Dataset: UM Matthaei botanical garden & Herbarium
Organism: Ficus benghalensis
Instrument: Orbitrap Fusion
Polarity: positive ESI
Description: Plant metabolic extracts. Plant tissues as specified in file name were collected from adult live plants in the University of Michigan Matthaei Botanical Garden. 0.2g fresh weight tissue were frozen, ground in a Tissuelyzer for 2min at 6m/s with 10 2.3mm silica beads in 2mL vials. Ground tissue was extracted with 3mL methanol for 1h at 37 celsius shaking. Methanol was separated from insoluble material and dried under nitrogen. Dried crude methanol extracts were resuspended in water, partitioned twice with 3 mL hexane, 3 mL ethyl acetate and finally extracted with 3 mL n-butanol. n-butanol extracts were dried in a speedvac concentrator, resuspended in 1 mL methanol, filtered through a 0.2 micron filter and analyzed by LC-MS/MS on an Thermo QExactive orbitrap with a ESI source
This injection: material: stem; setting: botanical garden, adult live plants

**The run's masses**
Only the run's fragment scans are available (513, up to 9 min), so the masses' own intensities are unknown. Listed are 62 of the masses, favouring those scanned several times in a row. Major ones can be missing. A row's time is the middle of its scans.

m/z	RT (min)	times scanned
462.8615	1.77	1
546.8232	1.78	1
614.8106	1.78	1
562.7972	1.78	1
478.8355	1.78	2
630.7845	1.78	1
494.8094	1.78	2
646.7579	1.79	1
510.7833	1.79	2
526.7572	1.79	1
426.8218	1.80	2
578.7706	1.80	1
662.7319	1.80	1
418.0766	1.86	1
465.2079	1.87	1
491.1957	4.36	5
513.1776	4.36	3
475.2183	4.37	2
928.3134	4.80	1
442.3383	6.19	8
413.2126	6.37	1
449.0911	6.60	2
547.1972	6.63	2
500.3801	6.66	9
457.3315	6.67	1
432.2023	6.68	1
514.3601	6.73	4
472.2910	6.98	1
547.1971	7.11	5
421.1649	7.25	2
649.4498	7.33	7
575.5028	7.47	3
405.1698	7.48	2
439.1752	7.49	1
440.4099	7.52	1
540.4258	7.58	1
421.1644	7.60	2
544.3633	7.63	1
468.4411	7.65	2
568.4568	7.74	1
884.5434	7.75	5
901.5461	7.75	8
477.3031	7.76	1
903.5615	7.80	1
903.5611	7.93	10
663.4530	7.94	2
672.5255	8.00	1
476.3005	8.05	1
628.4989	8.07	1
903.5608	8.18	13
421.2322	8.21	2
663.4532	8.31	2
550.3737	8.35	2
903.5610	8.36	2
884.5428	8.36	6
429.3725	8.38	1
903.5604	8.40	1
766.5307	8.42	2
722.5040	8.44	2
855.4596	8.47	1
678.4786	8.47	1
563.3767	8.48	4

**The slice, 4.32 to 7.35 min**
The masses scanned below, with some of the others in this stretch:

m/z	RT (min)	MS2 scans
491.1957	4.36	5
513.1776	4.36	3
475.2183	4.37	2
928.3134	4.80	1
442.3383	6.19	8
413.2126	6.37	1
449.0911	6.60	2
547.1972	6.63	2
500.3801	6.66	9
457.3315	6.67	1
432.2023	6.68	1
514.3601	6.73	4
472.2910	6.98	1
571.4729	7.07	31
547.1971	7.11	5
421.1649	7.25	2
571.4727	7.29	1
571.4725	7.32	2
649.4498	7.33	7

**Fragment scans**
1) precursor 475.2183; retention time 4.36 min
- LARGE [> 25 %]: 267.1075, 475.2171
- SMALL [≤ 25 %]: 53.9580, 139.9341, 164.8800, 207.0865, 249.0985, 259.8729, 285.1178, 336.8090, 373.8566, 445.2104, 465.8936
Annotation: Likely formula C22H34O11 ([M+H]+, ion C22H35O11+). A better scan would help confirm this.
Peak assignments: m/z 207.0865 C8H15O6+; m/z 267.1075 C10H19O8+; m/z 285.1178 C10H21O9+; m/z 475.2171 C22H35O11+ precursor

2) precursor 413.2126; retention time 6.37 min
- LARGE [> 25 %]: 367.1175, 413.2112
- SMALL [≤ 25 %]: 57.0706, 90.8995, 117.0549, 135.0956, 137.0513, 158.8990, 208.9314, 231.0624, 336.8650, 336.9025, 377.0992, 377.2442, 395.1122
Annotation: Fragments with one fitting formula: 117.0549 C5H9O3+, 57.0706 C4H9+.

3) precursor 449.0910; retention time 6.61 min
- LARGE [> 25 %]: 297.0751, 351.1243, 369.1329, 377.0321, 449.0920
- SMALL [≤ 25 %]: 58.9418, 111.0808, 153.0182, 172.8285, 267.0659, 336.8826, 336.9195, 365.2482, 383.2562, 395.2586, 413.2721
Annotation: Composition C21H21O9S+; not identified further. Likely class: Isoflavonoids.
Peak assignments: m/z 111.0808 C7H11O+; m/z 153.0182 C7H5O4+; m/z 267.0659 C16H11O4+; m/z 297.0751 C17H13O5+; m/z 351.1243 C21H19O5+; m/z 369.1329 C21H21O6+; m/z 377.0321 C17H13O8S+; m/z 449.0920 C21H21O9S+ precursor

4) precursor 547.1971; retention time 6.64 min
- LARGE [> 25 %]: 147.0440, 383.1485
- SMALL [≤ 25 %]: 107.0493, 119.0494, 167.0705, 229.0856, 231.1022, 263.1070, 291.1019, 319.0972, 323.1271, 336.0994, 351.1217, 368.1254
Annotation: Likely formula C31H30O9 ([M+H]+, ion C31H31O9+).
Peak assignments: m/z 107.0493 C7H7O+; m/z 147.0440 C9H7O2+; m/z 167.0705 C9H11O3+; m/z 229.0856 C14H13O3+; m/z 231.1022 C14H15O3+; m/z 291.1019 C19H15O3+; m/z 323.1271 C20H19O4+; m/z 351.1217 C21H19O5+; m/z 383.1485 C22H23O6+

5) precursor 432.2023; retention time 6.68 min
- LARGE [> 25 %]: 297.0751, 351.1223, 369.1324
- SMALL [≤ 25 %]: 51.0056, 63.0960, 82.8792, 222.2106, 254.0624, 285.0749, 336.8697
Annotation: Best ion formula, uncertain: C23H30NO7+.
Peak assignments: m/z 351.1223 C21H19O5+; m/z 369.1324 C21H21O6+

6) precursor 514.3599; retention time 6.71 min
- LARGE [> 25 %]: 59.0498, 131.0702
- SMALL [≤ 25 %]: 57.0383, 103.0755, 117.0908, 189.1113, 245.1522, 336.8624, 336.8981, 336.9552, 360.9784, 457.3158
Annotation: Likely formula C24H48O10 ([M+NH4]+, ion C24H52NO10+).
Peak assignments: m/z 59.0498 C3H7O+; m/z 103.0755 C5H11O2+; m/z 117.0908 C6H13O2+; m/z 131.0702 C6H11O3+
Structure candidates for C24H48O10 [M+NH4]+, most likely first: CC(O)COC(C)COC(C)COC(C)COC(C)COC(C)COC(C)COC(C)C(=O)O (in silico): 0.16; CC(O)COC(C)COC(C)COC(C)C(=O)OC(C)COC(C)COC(C)COC(C)CO: 0.08; CC(O)COC(C)COC(C)COC(C)COC(C)COC(C)COC(C)COCCC(=O)O: 0.04; other: 0.72

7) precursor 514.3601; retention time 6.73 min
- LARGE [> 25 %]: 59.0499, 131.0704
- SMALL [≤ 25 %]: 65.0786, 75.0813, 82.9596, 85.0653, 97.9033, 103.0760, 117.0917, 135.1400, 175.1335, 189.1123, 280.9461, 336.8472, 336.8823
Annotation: Likely formula C24H48O10 ([M+NH4]+, ion C24H52NO10+).
Peak assignments: m/z 59.0499 C3H7O+; m/z 103.0760 C5H11O2+; m/z 117.0917 C6H13O2+; m/z 131.0704 C6H11O3+; m/z 175.1335 C9H19O3+; m/z 189.1123 C9H17O4+
Structure candidates for C24H48O10 [M+NH4]+, most likely first: CC(O)COC(C)COC(C)COC(C)COC(C)COC(C)COC(C)COC(C)C(=O)O (in silico): 0.16; CC(O)COC(C)COC(C)COC(C)C(=O)OC(C)COC(C)COC(C)COC(C)CO: 0.08; CC(O)COC(C)COC(C)COC(C)COC(C)COC(C)COC(C)COCCC(=O)O: 0.04; other: 0.72

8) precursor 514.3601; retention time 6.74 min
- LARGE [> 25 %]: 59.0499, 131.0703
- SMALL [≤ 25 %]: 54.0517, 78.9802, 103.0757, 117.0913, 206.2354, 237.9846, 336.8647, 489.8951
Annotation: Likely formula C24H48O10 ([M+NH4]+, ion C24H52NO10+).
Peak assignments: m/z 59.0499 C3H7O+; m/z 103.0757 C5H11O2+; m/z 117.0913 C6H13O2+; m/z 131.0703 C6H11O3+
Structure candidates for C24H48O10 [M+NH4]+, most likely first: CC(O)COC(C)COC(C)COC(C)COC(C)COC(C)COC(C)COC(C)C(=O)O (in silico): 0.16; CC(O)COC(C)COC(C)COC(C)C(=O)OC(C)COC(C)COC(C)COC(C)CO: 0.08; CC(O)COC(C)COC(C)COC(C)COC(C)COC(C)COC(C)COCCC(=O)O: 0.04; other: 0.72

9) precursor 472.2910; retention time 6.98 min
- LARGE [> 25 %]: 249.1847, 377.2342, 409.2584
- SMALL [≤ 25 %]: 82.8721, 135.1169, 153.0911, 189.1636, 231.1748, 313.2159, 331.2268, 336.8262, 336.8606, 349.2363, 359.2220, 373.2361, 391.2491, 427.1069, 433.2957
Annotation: Ranked ion formulas (unconfirmed): C24H42NO8+ 0.67. If right, neutral C24H38O8, [M+NH4]+. If C24H42NO8+: fragments: 409.2584 C23H37O6+, 391.2491 C23H35O5+, 377.2342 C22H33O5+, 373.2361 C23H33O4+, 359.2220 C22H31O4+, 349.2363 C21H33O4+, 331.2268 C21H31O3+, 313.2159 C21H29O2+, 249.1847 C16H25O2+, 231.1748 C16H23O+, 189.1636 C14H21+, 153.0911 C9H13O2+, 135.1169 C10H15+.

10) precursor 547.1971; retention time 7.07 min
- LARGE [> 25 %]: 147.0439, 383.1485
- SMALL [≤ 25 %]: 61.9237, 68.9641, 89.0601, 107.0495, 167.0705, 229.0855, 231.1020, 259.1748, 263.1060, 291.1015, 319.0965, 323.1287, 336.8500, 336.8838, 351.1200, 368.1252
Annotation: Composition C31H31O9+; not identified further.
Peak assignments: m/z 107.0495 C7H7O+; m/z 147.0439 C9H7O2+; m/z 167.0705 C9H11O3+; m/z 229.0855 C14H13O3+; m/z 231.1020 C14H15O3+; m/z 263.1060 C18H15O2+; m/z 291.1015 C19H15O3+; m/z 319.0965 C20H15O4+; m/z 323.1287 C20H19O4+; m/z 383.1485 C22H23O6+

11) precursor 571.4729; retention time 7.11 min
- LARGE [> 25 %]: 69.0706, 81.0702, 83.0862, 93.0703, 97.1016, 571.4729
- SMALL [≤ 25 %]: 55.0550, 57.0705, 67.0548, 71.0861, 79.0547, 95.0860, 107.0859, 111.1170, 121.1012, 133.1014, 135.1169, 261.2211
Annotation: Composition C37H63O4+; not identified further. Likely class: Glycerolipids.
Peak assignments: m/z 55.0550 C4H7+; m/z 57.0705 C4H9+; m/z 67.0548 C5H7+; m/z 69.0706 C5H9+; m/z 71.0861 C5H11+; m/z 79.0547 C6H7+; m/z 81.0702 C6H9+; m/z 83.0862 C6H11+; m/z 93.0703 C7H9+; m/z 95.0860 C7H11+; m/z 97.1016 C7H13+; m/z 107.0859 C8H11+; m/z 111.1170 C8H15+; m/z 121.1012 C9H13+; m/z 133.1014 C10H13+; m/z 135.1169 C10H15+; m/z 261.2211 C18H29O+; m/z 571.4729 C37H63O4+ precursor

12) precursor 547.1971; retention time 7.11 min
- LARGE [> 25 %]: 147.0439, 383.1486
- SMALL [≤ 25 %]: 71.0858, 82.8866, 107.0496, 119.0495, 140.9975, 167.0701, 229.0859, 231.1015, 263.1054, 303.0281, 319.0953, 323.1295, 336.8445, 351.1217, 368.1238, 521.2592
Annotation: Composition C31H31O9+; not identified further.
Peak assignments: m/z 107.0496 C7H7O+; m/z 119.0495 C8H7O+; m/z 147.0439 C9H7O2+; m/z 167.0701 C9H11O3+; m/z 229.0859 C14H13O3+; m/z 231.1015 C14H15O3+; m/z 319.0953 C20H15O4+; m/z 323.1295 C20H19O4+; m/z 351.1217 C21H19O5+; m/z 383.1486 C22H23O6+

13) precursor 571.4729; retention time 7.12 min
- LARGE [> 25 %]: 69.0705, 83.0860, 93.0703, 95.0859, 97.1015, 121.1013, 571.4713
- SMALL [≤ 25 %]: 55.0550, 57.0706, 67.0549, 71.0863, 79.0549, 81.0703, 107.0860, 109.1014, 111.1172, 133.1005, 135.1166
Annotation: Composition C37H63O4+; not identified further. Likely class: Glycerolipids.
Peak assignments: m/z 55.0550 C4H7+; m/z 57.0706 C4H9+; m/z 67.0549 C5H7+; m/z 69.0705 C5H9+; m/z 71.0863 C5H11+; m/z 79.0549 C6H7+; m/z 81.0703 C6H9+; m/z 83.0860 C6H11+; m/z 93.0703 C7H9+; m/z 95.0859 C7H11+; m/z 97.1015 C7H13+; m/z 107.0860 C8H11+; m/z 109.1014 C8H13+; m/z 111.1172 C8H15+; m/z 121.1013 C9H13+; m/z 133.1005 C10H13+; m/z 135.1166 C10H15+; m/z 571.4713 C37H63O4+ precursor

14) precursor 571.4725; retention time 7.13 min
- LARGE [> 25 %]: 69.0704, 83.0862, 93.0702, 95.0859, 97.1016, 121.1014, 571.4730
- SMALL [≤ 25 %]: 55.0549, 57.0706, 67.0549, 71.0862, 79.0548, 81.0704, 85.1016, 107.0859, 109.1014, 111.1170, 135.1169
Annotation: Composition C37H63O4+; not identified further. Likely class: Glycerolipids.
Peak assignments: m/z 55.0549 C4H7+; m/z 57.0706 C4H9+; m/z 67.0549 C5H7+; m/z 69.0704 C5H9+; m/z 71.0862 C5H11+; m/z 79.0548 C6H7+; m/z 81.0704 C6H9+; m/z 83.0862 C6H11+; m/z 85.1016 C6H13+; m/z 93.0702 C7H9+; m/z 95.0859 C7H11+; m/z 97.1016 C7H13+; m/z 107.0859 C8H11+; m/z 109.1014 C8H13+; m/z 111.1170 C8H15+; m/z 121.1014 C9H13+; m/z 135.1169 C10H15+; m/z 571.4730 C37H63O4+ precursor

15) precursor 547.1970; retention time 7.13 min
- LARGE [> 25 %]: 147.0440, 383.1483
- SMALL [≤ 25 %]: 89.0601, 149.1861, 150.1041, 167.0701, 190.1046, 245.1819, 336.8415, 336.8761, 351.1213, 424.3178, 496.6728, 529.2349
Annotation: Composition C31H31O9+; not identified further.
Peak assignments: m/z 147.0440 C9H7O2+; m/z 167.0701 C9H11O3+; m/z 351.1213 C21H19O5+; m/z 383.1483 C22H23O6+

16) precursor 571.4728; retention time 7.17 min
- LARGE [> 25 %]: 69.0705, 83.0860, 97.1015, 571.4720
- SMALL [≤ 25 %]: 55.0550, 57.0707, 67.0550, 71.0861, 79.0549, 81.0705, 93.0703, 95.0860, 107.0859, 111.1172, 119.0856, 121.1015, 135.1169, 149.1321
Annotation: Composition C37H63O4+; not identified further.
Peak assignments: m/z 55.0550 C4H7+; m/z 57.0707 C4H9+; m/z 67.0550 C5H7+; m/z 69.0705 C5H9+; m/z 71.0861 C5H11+; m/z 79.0549 C6H7+; m/z 81.0705 C6H9+; m/z 83.0860 C6H11+; m/z 93.0703 C7H9+; m/z 95.0860 C7H11+; m/z 97.1015 C7H13+; m/z 107.0859 C8H11+; m/z 111.1172 C8H15+; m/z 119.0856 C9H11+; m/z 121.1015 C9H13+; m/z 135.1169 C10H15+; m/z 149.1321 C11H17+; m/z 571.4720 C37H63O4+ precursor

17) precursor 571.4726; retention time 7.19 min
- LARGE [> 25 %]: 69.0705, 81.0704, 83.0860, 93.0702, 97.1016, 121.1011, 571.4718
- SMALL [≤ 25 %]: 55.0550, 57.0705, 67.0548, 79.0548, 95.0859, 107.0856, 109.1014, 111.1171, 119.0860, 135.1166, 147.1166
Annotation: Composition C37H63O4+; not identified further. Likely class: Glycerolipids.
Peak assignments: m/z 55.0550 C4H7+; m/z 57.0705 C4H9+; m/z 67.0548 C5H7+; m/z 69.0705 C5H9+; m/z 79.0548 C6H7+; m/z 81.0704 C6H9+; m/z 83.0860 C6H11+; m/z 93.0702 C7H9+; m/z 95.0859 C7H11+; m/z 97.1016 C7H13+; m/z 107.0856 C8H11+; m/z 109.1014 C8H13+; m/z 111.1171 C8H15+; m/z 119.0860 C9H11+; m/z 121.1011 C9H13+; m/z 135.1166 C10H15+; m/z 147.1166 C11H15+; m/z 571.4718 C37H63O4+ precursor

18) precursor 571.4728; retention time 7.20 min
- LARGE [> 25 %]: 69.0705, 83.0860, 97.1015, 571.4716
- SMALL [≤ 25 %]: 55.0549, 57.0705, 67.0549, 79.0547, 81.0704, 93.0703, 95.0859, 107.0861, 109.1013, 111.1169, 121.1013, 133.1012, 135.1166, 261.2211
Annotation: Composition C37H63O4+; not identified further.
Peak assignments: m/z 55.0549 C4H7+; m/z 57.0705 C4H9+; m/z 67.0549 C5H7+; m/z 69.0705 C5H9+; m/z 79.0547 C6H7+; m/z 81.0704 C6H9+; m/z 83.0860 C6H11+; m/z 93.0703 C7H9+; m/z 95.0859 C7H11+; m/z 97.1015 C7H13+; m/z 107.0861 C8H11+; m/z 109.1013 C8H13+; m/z 111.1169 C8H15+; m/z 121.1013 C9H13+; m/z 133.1012 C10H13+; m/z 135.1166 C10H15+; m/z 261.2211 C18H29O+; m/z 571.4716 C37H63O4+ precursor

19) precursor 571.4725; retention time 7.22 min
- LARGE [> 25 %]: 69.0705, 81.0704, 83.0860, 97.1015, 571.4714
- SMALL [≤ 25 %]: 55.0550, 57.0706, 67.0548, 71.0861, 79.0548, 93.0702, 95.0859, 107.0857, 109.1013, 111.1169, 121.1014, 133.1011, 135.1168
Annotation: Composition C37H63O4+; not identified further. Likely class: Glycerolipids.
Peak assignments: m/z 55.0550 C4H7+; m/z 57.0706 C4H9+; m/z 67.0548 C5H7+; m/z 69.0705 C5H9+; m/z 71.0861 C5H11+; m/z 79.0548 C6H7+; m/z 81.0704 C6H9+; m/z 83.0860 C6H11+; m/z 93.0702 C7H9+; m/z 95.0859 C7H11+; m/z 97.1015 C7H13+; m/z 107.0857 C8H11+; m/z 109.1013 C8H13+; m/z 111.1169 C8H15+; m/z 121.1014 C9H13+; m/z 133.1011 C10H13+; m/z 135.1168 C10H15+; m/z 571.4714 C37H63O4+ precursor

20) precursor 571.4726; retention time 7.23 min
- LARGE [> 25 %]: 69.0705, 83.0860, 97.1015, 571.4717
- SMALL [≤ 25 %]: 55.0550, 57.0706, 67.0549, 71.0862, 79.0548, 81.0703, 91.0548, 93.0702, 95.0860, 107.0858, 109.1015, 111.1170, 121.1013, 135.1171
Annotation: Composition C37H63O4+; not identified further. Likely class: Glycerolipids.
Peak assignments: m/z 55.0550 C4H7+; m/z 57.0706 C4H9+; m/z 67.0549 C5H7+; m/z 69.0705 C5H9+; m/z 71.0862 C5H11+; m/z 79.0548 C6H7+; m/z 81.0703 C6H9+; m/z 83.0860 C6H11+; m/z 91.0548 C7H7+; m/z 93.0702 C7H9+; m/z 95.0860 C7H11+; m/z 97.1015 C7H13+; m/z 107.0858 C8H11+; m/z 109.1015 C8H13+; m/z 111.1170 C8H15+; m/z 121.1013 C9H13+; m/z 135.1171 C10H15+; m/z 571.4717 C37H63O4+ precursor

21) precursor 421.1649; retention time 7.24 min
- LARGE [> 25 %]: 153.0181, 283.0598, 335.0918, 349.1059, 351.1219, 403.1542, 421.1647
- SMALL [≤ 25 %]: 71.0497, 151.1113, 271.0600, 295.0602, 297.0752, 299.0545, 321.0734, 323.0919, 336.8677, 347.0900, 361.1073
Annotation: Composition C25H25O6+; not identified further. Likely class: Isoflavonoids.
Peak assignments: m/z 71.0497 C4H7O+; m/z 151.1113 C10H15O+; m/z 153.0181 C7H5O4+; m/z 271.0600 C15H11O5+; m/z 283.0598 C16H11O5+; m/z 295.0602 C17H11O5+; m/z 297.0752 C17H13O5+; m/z 299.0545 C16H11O6+; m/z 323.0919 C19H15O5+; m/z 335.0918 C20H15O5+; m/z 347.0900 C21H15O5+; m/z 349.1059 C21H17O5+; m/z 351.1219 C21H19O5+; m/z 361.1073 C22H17O5+; m/z 403.1542 C25H23O5+; m/z 421.1647 C25H25O6+ precursor

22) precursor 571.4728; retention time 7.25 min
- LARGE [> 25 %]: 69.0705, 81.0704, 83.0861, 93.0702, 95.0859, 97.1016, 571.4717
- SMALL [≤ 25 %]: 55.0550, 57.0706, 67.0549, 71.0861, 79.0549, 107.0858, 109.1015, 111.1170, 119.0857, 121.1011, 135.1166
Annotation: Composition C37H63O4+; not identified further. Likely class: Glycerolipids.
Peak assignments: m/z 55.0550 C4H7+; m/z 57.0706 C4H9+; m/z 67.0549 C5H7+; m/z 69.0705 C5H9+; m/z 71.0861 C5H11+; m/z 79.0549 C6H7+; m/z 81.0704 C6H9+; m/z 83.0861 C6H11+; m/z 93.0702 C7H9+; m/z 95.0859 C7H11+; m/z 97.1016 C7H13+; m/z 107.0858 C8H11+; m/z 109.1015 C8H13+; m/z 111.1170 C8H15+; m/z 119.0857 C9H11+; m/z 121.1011 C9H13+; m/z 135.1166 C10H15+; m/z 571.4717 C37H63O4+ precursor

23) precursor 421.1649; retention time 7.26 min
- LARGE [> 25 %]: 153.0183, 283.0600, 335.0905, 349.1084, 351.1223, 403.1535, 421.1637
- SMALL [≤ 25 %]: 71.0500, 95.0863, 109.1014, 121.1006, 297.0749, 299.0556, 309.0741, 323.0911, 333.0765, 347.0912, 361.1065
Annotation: Composition C25H25O6+; not identified further. Likely class: Isoflavonoids.
Peak assignments: m/z 71.0500 C4H7O+; m/z 95.0863 C7H11+; m/z 109.1014 C8H13+; m/z 121.1006 C9H13+; m/z 153.0183 C7H5O4+; m/z 283.0600 C16H11O5+; m/z 297.0749 C17H13O5+; m/z 299.0556 C16H11O6+; m/z 323.0911 C19H15O5+; m/z 333.0765 C20H13O5+; m/z 335.0905 C20H15O5+; m/z 347.0912 C21H15O5+; m/z 349.1084 C21H17O5+; m/z 351.1223 C21H19O5+; m/z 361.1065 C22H17O5+; m/z 403.1535 C25H23O5+; m/z 421.1637 C25H25O6+ precursor

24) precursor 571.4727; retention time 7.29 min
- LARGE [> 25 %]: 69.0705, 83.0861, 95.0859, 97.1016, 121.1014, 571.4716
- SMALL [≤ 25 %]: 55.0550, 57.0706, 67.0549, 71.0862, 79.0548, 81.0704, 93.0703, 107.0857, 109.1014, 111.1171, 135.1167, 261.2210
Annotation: Composition C37H63O4+; not identified further. Likely class: Glycerolipids.
Peak assignments: m/z 55.0550 C4H7+; m/z 57.0706 C4H9+; m/z 67.0549 C5H7+; m/z 69.0705 C5H9+; m/z 71.0862 C5H11+; m/z 79.0548 C6H7+; m/z 81.0704 C6H9+; m/z 83.0861 C6H11+; m/z 93.0703 C7H9+; m/z 95.0859 C7H11+; m/z 97.1016 C7H13+; m/z 107.0857 C8H11+; m/z 109.1014 C8H13+; m/z 111.1171 C8H15+; m/z 121.1014 C9H13+; m/z 135.1167 C10H15+; m/z 261.2210 C18H29O+; m/z 571.4716 C37H63O4+ precursor

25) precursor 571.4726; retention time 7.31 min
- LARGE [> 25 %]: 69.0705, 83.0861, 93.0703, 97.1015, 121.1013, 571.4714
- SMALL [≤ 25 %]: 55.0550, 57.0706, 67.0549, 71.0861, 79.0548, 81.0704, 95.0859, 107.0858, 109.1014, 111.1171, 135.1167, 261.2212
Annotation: Composition C37H63O4+; not identified further.
Peak assignments: m/z 55.0550 C4H7+; m/z 57.0706 C4H9+; m/z 67.0549 C5H7+; m/z 69.0705 C5H9+; m/z 71.0861 C5H11+; m/z 79.0548 C6H7+; m/z 81.0704 C6H9+; m/z 83.0861 C6H11+; m/z 93.0703 C7H9+; m/z 95.0859 C7H11+; m/z 97.1015 C7H13+; m/z 107.0858 C8H11+; m/z 109.1014 C8H13+; m/z 111.1171 C8H15+; m/z 121.1013 C9H13+; m/z 135.1167 C10H15+; m/z 261.2212 C18H29O+; m/z 571.4714 C37H63O4+ precursor

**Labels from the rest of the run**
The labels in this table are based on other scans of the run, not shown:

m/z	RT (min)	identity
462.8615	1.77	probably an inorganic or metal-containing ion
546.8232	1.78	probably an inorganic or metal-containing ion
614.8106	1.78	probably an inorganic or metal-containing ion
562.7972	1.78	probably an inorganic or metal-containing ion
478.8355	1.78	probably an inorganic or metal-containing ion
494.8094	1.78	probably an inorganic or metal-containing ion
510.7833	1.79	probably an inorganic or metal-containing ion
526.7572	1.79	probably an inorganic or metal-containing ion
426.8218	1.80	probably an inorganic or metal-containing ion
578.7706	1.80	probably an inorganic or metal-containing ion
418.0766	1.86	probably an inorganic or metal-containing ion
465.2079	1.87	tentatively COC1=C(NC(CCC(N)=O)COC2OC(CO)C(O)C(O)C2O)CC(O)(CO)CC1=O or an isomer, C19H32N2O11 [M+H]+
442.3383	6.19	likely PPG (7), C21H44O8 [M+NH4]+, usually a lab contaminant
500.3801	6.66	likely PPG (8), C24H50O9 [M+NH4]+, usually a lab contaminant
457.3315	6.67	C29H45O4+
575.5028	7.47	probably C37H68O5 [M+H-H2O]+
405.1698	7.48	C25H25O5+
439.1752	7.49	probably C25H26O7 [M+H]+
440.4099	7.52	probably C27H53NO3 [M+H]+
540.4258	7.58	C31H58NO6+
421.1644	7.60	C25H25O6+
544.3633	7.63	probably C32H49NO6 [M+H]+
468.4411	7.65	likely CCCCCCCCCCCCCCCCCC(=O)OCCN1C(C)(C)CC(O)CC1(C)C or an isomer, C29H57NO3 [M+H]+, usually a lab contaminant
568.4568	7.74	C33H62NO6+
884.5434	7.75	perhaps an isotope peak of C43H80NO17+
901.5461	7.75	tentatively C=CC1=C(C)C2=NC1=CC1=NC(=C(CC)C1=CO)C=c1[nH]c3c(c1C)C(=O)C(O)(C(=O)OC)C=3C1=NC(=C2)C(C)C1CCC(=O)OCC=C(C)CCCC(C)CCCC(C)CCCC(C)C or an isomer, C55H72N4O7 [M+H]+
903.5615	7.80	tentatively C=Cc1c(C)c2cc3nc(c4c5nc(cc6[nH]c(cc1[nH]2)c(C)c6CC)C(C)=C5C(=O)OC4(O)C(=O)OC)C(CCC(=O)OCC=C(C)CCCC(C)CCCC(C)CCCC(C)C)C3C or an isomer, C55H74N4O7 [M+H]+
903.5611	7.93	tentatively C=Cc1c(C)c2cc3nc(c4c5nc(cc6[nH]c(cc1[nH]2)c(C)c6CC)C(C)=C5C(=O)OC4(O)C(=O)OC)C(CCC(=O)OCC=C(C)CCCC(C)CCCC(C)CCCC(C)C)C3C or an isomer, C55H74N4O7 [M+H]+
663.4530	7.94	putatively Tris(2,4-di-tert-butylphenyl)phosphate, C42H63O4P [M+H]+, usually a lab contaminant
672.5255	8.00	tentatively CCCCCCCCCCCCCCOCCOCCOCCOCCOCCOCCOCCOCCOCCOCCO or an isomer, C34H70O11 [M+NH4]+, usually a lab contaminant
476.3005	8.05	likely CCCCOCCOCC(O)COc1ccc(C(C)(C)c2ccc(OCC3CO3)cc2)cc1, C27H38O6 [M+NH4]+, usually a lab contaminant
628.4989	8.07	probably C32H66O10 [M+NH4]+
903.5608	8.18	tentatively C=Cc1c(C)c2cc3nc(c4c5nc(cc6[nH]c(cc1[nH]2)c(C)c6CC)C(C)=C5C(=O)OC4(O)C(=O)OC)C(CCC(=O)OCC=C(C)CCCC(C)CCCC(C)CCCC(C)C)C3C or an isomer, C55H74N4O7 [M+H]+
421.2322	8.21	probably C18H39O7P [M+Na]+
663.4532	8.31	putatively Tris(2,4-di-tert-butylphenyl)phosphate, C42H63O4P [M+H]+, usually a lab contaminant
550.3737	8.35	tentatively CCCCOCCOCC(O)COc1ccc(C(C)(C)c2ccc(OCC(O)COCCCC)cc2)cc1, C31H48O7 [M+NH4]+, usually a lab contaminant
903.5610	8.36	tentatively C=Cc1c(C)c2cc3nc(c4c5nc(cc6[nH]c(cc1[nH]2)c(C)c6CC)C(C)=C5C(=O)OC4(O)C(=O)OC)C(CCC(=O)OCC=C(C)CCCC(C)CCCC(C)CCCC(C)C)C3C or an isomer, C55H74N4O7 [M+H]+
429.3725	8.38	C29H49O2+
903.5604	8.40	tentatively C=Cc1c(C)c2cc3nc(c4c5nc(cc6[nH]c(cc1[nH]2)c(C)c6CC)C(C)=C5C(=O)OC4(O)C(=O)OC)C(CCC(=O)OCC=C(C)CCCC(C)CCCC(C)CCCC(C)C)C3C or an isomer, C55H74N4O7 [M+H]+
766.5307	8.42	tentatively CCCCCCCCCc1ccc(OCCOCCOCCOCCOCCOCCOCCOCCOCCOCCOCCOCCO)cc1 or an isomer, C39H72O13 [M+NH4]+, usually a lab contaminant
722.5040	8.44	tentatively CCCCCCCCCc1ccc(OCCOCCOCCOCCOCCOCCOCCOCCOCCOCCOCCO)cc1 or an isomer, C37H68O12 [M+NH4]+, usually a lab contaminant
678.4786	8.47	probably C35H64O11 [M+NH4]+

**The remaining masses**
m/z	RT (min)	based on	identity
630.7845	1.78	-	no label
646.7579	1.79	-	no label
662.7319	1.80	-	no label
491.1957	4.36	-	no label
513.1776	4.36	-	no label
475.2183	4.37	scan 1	probably C22H34O11 [M+H]+
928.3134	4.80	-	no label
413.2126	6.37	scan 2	no label
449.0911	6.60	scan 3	C21H21O9S+
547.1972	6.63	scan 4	probably C31H30O9 [M+H]+
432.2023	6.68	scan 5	tentatively C23H30NO7+
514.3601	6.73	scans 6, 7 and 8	probably C24H48O10 [M+NH4]+
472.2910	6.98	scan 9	no label
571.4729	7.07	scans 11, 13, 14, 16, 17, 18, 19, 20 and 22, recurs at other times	C37H63O4+ (perhaps background, or a peak's tail)
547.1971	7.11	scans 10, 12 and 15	C31H31O9+
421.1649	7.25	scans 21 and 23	C25H25O6+
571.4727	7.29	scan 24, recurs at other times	C37H63O4+ (perhaps background, or a peak's tail)
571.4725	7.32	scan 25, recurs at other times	C37H63O4+ (perhaps background, or a peak's tail)
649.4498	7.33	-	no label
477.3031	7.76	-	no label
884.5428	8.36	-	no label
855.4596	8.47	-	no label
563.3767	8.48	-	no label